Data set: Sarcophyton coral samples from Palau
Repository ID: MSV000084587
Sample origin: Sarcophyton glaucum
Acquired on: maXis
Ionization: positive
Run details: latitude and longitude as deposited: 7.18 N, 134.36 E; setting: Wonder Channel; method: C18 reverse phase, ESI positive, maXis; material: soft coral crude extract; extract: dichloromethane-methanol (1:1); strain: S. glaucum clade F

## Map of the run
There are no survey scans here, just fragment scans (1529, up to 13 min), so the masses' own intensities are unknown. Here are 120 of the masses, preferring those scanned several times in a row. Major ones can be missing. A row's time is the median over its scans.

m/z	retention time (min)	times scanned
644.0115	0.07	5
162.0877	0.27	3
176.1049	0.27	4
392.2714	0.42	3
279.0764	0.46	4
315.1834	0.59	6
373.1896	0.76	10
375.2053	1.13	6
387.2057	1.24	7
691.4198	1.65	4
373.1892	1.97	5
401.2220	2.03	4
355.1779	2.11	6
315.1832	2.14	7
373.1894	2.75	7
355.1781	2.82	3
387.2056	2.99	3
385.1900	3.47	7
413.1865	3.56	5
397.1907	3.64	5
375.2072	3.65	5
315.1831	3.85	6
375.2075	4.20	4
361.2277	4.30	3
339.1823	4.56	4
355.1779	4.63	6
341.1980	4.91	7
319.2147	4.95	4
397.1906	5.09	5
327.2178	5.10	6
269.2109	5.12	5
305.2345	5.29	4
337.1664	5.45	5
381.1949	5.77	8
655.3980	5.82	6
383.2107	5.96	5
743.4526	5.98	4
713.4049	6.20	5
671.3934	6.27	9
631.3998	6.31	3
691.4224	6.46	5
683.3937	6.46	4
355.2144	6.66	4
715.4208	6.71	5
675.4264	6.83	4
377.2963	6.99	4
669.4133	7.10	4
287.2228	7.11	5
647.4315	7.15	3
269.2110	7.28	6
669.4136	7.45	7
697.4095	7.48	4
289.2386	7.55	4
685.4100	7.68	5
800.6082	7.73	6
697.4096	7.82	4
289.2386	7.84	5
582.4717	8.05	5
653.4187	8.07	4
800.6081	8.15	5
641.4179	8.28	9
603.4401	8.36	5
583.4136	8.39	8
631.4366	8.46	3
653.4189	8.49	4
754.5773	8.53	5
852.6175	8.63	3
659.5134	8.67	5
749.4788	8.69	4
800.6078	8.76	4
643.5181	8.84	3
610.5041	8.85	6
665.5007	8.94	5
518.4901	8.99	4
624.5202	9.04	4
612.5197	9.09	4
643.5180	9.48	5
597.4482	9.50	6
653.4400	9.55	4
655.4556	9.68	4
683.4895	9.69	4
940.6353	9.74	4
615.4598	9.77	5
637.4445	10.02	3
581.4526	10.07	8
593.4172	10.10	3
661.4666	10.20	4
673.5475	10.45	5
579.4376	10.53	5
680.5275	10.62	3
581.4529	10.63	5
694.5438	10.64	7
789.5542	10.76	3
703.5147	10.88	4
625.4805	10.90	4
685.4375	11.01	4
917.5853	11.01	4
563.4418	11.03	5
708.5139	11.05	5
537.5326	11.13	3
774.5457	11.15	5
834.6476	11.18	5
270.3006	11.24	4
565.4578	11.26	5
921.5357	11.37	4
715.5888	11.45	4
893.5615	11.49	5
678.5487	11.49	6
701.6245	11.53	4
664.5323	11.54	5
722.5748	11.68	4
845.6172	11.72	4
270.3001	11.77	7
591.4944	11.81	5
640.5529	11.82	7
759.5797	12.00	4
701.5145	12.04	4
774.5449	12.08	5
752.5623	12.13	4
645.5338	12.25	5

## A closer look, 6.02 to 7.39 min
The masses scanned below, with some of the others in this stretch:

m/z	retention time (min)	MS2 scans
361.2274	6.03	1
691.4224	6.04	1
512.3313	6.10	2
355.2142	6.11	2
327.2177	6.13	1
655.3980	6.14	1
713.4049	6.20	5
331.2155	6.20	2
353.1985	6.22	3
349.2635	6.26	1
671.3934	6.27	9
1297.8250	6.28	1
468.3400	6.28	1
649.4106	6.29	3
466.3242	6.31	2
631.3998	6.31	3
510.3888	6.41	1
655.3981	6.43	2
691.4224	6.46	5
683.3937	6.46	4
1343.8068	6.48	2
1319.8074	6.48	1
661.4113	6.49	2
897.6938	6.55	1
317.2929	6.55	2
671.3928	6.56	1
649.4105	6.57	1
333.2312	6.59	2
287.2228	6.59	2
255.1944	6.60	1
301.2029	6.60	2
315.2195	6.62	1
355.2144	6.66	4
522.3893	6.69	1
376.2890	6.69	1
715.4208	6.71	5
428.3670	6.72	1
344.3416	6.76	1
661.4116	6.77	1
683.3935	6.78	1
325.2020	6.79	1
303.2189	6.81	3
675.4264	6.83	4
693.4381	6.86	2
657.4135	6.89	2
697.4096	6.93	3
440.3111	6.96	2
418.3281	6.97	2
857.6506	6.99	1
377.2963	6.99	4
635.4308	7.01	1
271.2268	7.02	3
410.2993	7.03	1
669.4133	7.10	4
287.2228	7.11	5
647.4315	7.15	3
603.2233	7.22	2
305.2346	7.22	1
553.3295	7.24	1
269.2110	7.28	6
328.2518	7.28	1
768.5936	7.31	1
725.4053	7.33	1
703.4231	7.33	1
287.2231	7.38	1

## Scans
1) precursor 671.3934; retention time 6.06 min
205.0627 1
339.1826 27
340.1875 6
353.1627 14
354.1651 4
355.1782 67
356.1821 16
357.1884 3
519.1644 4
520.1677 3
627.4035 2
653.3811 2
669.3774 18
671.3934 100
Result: Best ion formula, uncertain: C40H56NaO7+. This ion alone may not settle the call.

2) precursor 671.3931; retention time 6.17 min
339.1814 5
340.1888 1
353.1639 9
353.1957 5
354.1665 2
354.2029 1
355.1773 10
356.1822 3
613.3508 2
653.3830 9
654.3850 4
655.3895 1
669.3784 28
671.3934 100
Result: Best ion formula, uncertain: C40H56NaO7+. This ion alone may not settle the call.

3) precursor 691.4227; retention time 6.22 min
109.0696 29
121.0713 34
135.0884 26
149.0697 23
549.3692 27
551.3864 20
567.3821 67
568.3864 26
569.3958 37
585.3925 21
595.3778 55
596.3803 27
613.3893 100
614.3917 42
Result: Tentative formulas, best first: C41H54F3N4O2+, score 0.63. The first would be C41H53F3N4O2 as [M+H]+. Assuming C41H54F3N4O2+: fragment formulas: 595.3778 C38H50F3O2+, 585.3925 C37H52F3O2+, 549.3692 C37H48F3+.

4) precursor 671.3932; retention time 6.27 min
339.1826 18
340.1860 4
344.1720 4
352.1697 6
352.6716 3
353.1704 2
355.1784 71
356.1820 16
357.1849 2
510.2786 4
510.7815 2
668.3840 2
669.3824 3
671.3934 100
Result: Best ion formula, uncertain: C40H56NaO7+. This ion alone may not settle the call.

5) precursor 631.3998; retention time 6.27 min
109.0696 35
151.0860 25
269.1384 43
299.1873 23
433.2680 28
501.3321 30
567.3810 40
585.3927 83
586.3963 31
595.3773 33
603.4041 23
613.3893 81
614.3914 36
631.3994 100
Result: Best ion formula, uncertain: C40H55O6+. This ion alone may not settle the call.

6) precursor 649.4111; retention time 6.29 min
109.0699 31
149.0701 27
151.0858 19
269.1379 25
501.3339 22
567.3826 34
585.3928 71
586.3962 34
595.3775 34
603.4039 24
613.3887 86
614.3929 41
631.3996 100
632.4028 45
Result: Best ion formula, uncertain: C40H57O7+.

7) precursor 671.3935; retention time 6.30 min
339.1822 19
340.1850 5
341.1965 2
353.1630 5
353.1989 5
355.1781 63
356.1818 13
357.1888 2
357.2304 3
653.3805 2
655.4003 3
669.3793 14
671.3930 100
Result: Best ion formula, uncertain: C40H56NaO7+. This ion alone may not settle the call.

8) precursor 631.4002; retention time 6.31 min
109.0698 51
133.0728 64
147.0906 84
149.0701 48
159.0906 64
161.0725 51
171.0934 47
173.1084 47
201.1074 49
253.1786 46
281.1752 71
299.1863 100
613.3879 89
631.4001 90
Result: Best ion formula, uncertain: C40H55O6+. This ion alone may not settle the call. Some main peaks are unassigned, so the spectrum may be mixed.

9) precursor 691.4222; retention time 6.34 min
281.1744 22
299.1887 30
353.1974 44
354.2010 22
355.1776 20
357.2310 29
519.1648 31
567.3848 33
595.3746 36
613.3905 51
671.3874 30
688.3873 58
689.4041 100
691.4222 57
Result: No annotation.

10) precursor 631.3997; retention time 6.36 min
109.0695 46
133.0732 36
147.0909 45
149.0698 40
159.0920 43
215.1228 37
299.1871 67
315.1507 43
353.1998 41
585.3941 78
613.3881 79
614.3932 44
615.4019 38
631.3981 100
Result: Best ion formula, uncertain: C40H55O6+. This ion alone may not settle the call. Some main peaks are unassigned, so the spectrum may be mixed.

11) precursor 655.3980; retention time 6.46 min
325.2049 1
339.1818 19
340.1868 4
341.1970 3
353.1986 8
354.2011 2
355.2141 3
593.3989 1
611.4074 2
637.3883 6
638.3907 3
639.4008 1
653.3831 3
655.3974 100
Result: C40H56NaO6+; most likely C40H56O6 as [M+Na]+. No structure assigned.

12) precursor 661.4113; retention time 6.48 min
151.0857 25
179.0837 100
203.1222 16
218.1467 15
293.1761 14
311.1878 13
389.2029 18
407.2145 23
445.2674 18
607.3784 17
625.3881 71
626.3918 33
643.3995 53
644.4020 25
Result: Neutral losses: H2O to 643.3995, 2 H2O to 625.3881, 3 H2O to 607.3784.

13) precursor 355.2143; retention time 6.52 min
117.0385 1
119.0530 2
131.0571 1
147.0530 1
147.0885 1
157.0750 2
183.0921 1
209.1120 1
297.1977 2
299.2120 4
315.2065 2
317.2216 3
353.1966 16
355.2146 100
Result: Best ion formula, uncertain: C23H28N2Na+. A better scan would help confirm this.

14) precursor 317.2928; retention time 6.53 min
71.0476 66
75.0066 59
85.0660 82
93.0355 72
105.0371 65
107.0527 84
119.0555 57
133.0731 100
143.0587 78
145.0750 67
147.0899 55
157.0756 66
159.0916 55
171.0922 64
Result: Not annotated.

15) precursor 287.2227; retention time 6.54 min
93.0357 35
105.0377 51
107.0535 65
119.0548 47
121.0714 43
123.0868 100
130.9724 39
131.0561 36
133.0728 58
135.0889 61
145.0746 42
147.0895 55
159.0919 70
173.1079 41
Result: Small ions: 173.1079 C11H13N2+.

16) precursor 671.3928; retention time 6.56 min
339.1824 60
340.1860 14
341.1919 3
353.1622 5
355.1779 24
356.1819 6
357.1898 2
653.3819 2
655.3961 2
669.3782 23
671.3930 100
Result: Best ion formula, uncertain: C40H56NaO7+. This ion alone may not settle the call.

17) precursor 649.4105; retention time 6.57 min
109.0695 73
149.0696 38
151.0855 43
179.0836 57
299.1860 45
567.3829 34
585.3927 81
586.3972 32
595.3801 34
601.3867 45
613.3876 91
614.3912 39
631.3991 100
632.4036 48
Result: Best ion formula, uncertain: C40H57O7+. A better scan would help confirm this. Some main peaks are unassigned, so the spectrum may be mixed.

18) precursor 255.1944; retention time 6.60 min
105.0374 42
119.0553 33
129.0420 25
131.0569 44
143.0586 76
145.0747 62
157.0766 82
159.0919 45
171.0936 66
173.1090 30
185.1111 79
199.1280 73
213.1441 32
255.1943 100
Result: No confident match or formula.

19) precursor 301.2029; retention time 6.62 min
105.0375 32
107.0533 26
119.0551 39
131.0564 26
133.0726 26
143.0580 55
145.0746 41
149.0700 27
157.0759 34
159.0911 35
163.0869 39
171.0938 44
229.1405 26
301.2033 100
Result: Small ions: 157.0759 C10H9N2+.

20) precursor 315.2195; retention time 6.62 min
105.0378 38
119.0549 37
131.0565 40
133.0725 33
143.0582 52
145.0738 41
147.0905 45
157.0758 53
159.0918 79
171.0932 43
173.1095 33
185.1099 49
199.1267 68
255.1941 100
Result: Small ions: 157.0758 C10H9N2+.

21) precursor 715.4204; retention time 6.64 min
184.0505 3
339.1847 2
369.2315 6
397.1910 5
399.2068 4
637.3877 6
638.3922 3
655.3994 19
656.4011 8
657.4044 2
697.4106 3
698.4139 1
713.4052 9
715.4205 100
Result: Best ion formula, uncertain: C42H60NaO8+. This ion alone may not settle the call.

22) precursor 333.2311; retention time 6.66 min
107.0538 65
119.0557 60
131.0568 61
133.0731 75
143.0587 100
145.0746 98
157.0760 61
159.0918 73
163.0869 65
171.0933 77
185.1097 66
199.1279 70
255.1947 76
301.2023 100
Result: Small ions: 157.0760 C10H9N2+.

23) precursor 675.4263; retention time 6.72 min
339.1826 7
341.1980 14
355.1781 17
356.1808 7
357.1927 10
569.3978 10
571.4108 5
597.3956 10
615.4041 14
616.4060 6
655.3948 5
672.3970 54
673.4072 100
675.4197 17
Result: Best ion formula, uncertain: C42H59O7+. A better scan would help confirm this.

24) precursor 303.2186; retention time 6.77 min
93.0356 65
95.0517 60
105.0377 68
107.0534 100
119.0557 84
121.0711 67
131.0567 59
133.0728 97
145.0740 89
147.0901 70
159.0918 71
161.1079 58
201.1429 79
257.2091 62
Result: Small ions: 161.1079 C10H13N2+.

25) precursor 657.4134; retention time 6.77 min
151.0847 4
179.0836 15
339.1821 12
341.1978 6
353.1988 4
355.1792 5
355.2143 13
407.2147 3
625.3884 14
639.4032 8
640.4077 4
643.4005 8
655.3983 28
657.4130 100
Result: Neutral losses: H2O to 639.4032.

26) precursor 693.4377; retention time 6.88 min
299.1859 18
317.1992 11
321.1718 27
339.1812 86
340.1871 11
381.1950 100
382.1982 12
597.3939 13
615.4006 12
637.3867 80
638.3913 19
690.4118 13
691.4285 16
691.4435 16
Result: Best ion formula, uncertain: C42H61O8+. A better scan would help confirm this.

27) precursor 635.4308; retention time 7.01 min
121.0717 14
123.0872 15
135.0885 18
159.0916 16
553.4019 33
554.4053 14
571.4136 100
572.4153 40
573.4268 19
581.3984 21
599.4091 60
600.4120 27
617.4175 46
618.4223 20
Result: Neutral losses: H2O to 617.4175, 2 H2O to 599.4091, 3 H2O to 581.3984, CH2O2 + H2O to 571.4136.

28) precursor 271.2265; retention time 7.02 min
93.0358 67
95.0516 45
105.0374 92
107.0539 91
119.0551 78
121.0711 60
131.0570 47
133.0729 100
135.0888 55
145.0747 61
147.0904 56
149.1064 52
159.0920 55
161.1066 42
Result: No confident match or formula.

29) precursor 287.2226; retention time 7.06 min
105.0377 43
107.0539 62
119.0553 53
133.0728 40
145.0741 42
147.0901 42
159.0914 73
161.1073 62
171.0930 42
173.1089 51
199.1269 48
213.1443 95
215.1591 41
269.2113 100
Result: Neutral losses: H2O to 269.2113. Small ions: 161.1073 C10H13N2+.

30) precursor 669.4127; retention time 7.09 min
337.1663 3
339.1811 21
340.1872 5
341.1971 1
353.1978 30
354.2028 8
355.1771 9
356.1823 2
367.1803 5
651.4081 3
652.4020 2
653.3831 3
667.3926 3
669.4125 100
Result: Tentative formulas, best first: C38H57N2O8+, score 0.09.

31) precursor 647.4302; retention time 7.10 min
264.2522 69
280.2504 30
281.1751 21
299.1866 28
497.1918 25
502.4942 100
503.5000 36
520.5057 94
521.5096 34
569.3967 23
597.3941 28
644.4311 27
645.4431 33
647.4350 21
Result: No annotation.

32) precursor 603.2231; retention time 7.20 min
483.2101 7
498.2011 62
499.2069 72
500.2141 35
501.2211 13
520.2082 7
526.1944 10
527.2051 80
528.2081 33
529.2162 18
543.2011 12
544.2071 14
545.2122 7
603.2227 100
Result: Neutral losses: C2H4O2 to 543.2011. Tentative formulas, best first: C33H30F3N4O4+, score 0.10.

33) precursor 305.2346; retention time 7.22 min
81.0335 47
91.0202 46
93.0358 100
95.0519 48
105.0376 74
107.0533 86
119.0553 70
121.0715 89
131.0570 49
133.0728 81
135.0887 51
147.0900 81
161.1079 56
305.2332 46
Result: Small ions: 161.1079 C10H13N2+, 81.0335 C5H5O+.

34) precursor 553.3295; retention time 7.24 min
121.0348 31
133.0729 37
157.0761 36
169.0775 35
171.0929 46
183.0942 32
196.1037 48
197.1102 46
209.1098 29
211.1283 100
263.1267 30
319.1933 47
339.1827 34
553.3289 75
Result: Small ions: 157.0761 C10H9N2+.

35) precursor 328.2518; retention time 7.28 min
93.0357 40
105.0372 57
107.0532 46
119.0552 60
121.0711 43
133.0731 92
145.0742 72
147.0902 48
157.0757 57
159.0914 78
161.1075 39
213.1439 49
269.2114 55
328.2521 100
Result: Small ions: 161.1075 C10H13N2+.

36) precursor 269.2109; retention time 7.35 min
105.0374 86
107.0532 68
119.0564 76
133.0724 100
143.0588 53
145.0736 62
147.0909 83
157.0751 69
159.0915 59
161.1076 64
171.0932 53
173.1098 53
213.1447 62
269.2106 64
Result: No annotation.

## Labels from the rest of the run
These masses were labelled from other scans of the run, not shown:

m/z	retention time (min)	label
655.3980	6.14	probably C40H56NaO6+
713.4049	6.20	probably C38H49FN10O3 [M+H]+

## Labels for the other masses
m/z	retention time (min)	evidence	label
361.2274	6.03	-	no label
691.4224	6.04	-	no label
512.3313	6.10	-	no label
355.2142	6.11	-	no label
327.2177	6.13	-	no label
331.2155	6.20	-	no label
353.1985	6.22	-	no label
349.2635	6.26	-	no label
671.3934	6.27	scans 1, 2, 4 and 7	tentatively C40H56NaO7+
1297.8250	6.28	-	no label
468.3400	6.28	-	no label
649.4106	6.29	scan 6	tentatively C40H57O7+
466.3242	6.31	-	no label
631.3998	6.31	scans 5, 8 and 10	tentatively C40H55O6+
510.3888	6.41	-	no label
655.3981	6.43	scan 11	probably C40H56O6 [M+Na]+
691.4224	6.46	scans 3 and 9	no label
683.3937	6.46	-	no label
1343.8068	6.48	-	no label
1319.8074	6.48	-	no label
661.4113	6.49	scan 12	no label
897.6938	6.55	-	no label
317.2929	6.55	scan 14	no label
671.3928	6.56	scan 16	tentatively C40H56NaO7+
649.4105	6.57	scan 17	tentatively C40H57O7+ (the spectrum may be mixed)
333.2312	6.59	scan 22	no label
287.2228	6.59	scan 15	no label
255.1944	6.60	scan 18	no label
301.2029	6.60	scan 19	no label
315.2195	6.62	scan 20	no label
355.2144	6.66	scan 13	tentatively C23H28N2Na+
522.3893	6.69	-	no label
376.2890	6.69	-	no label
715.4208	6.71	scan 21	tentatively C42H60NaO8+
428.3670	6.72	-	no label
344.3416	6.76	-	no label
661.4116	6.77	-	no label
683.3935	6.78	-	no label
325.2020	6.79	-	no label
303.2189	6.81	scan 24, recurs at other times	no label (perhaps background, or a peak's tail)
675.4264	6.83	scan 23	tentatively C42H59O7+
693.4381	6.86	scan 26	tentatively C42H61O8+
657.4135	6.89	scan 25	no label
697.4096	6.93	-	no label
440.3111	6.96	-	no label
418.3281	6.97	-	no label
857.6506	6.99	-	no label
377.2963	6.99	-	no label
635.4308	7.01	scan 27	no label
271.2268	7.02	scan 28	no label
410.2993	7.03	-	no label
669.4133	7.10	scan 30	no label
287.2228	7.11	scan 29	no label
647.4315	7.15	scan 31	no label
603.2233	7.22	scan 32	no label
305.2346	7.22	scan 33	no label
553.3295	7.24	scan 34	no label
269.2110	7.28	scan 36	no label
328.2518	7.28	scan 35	no label
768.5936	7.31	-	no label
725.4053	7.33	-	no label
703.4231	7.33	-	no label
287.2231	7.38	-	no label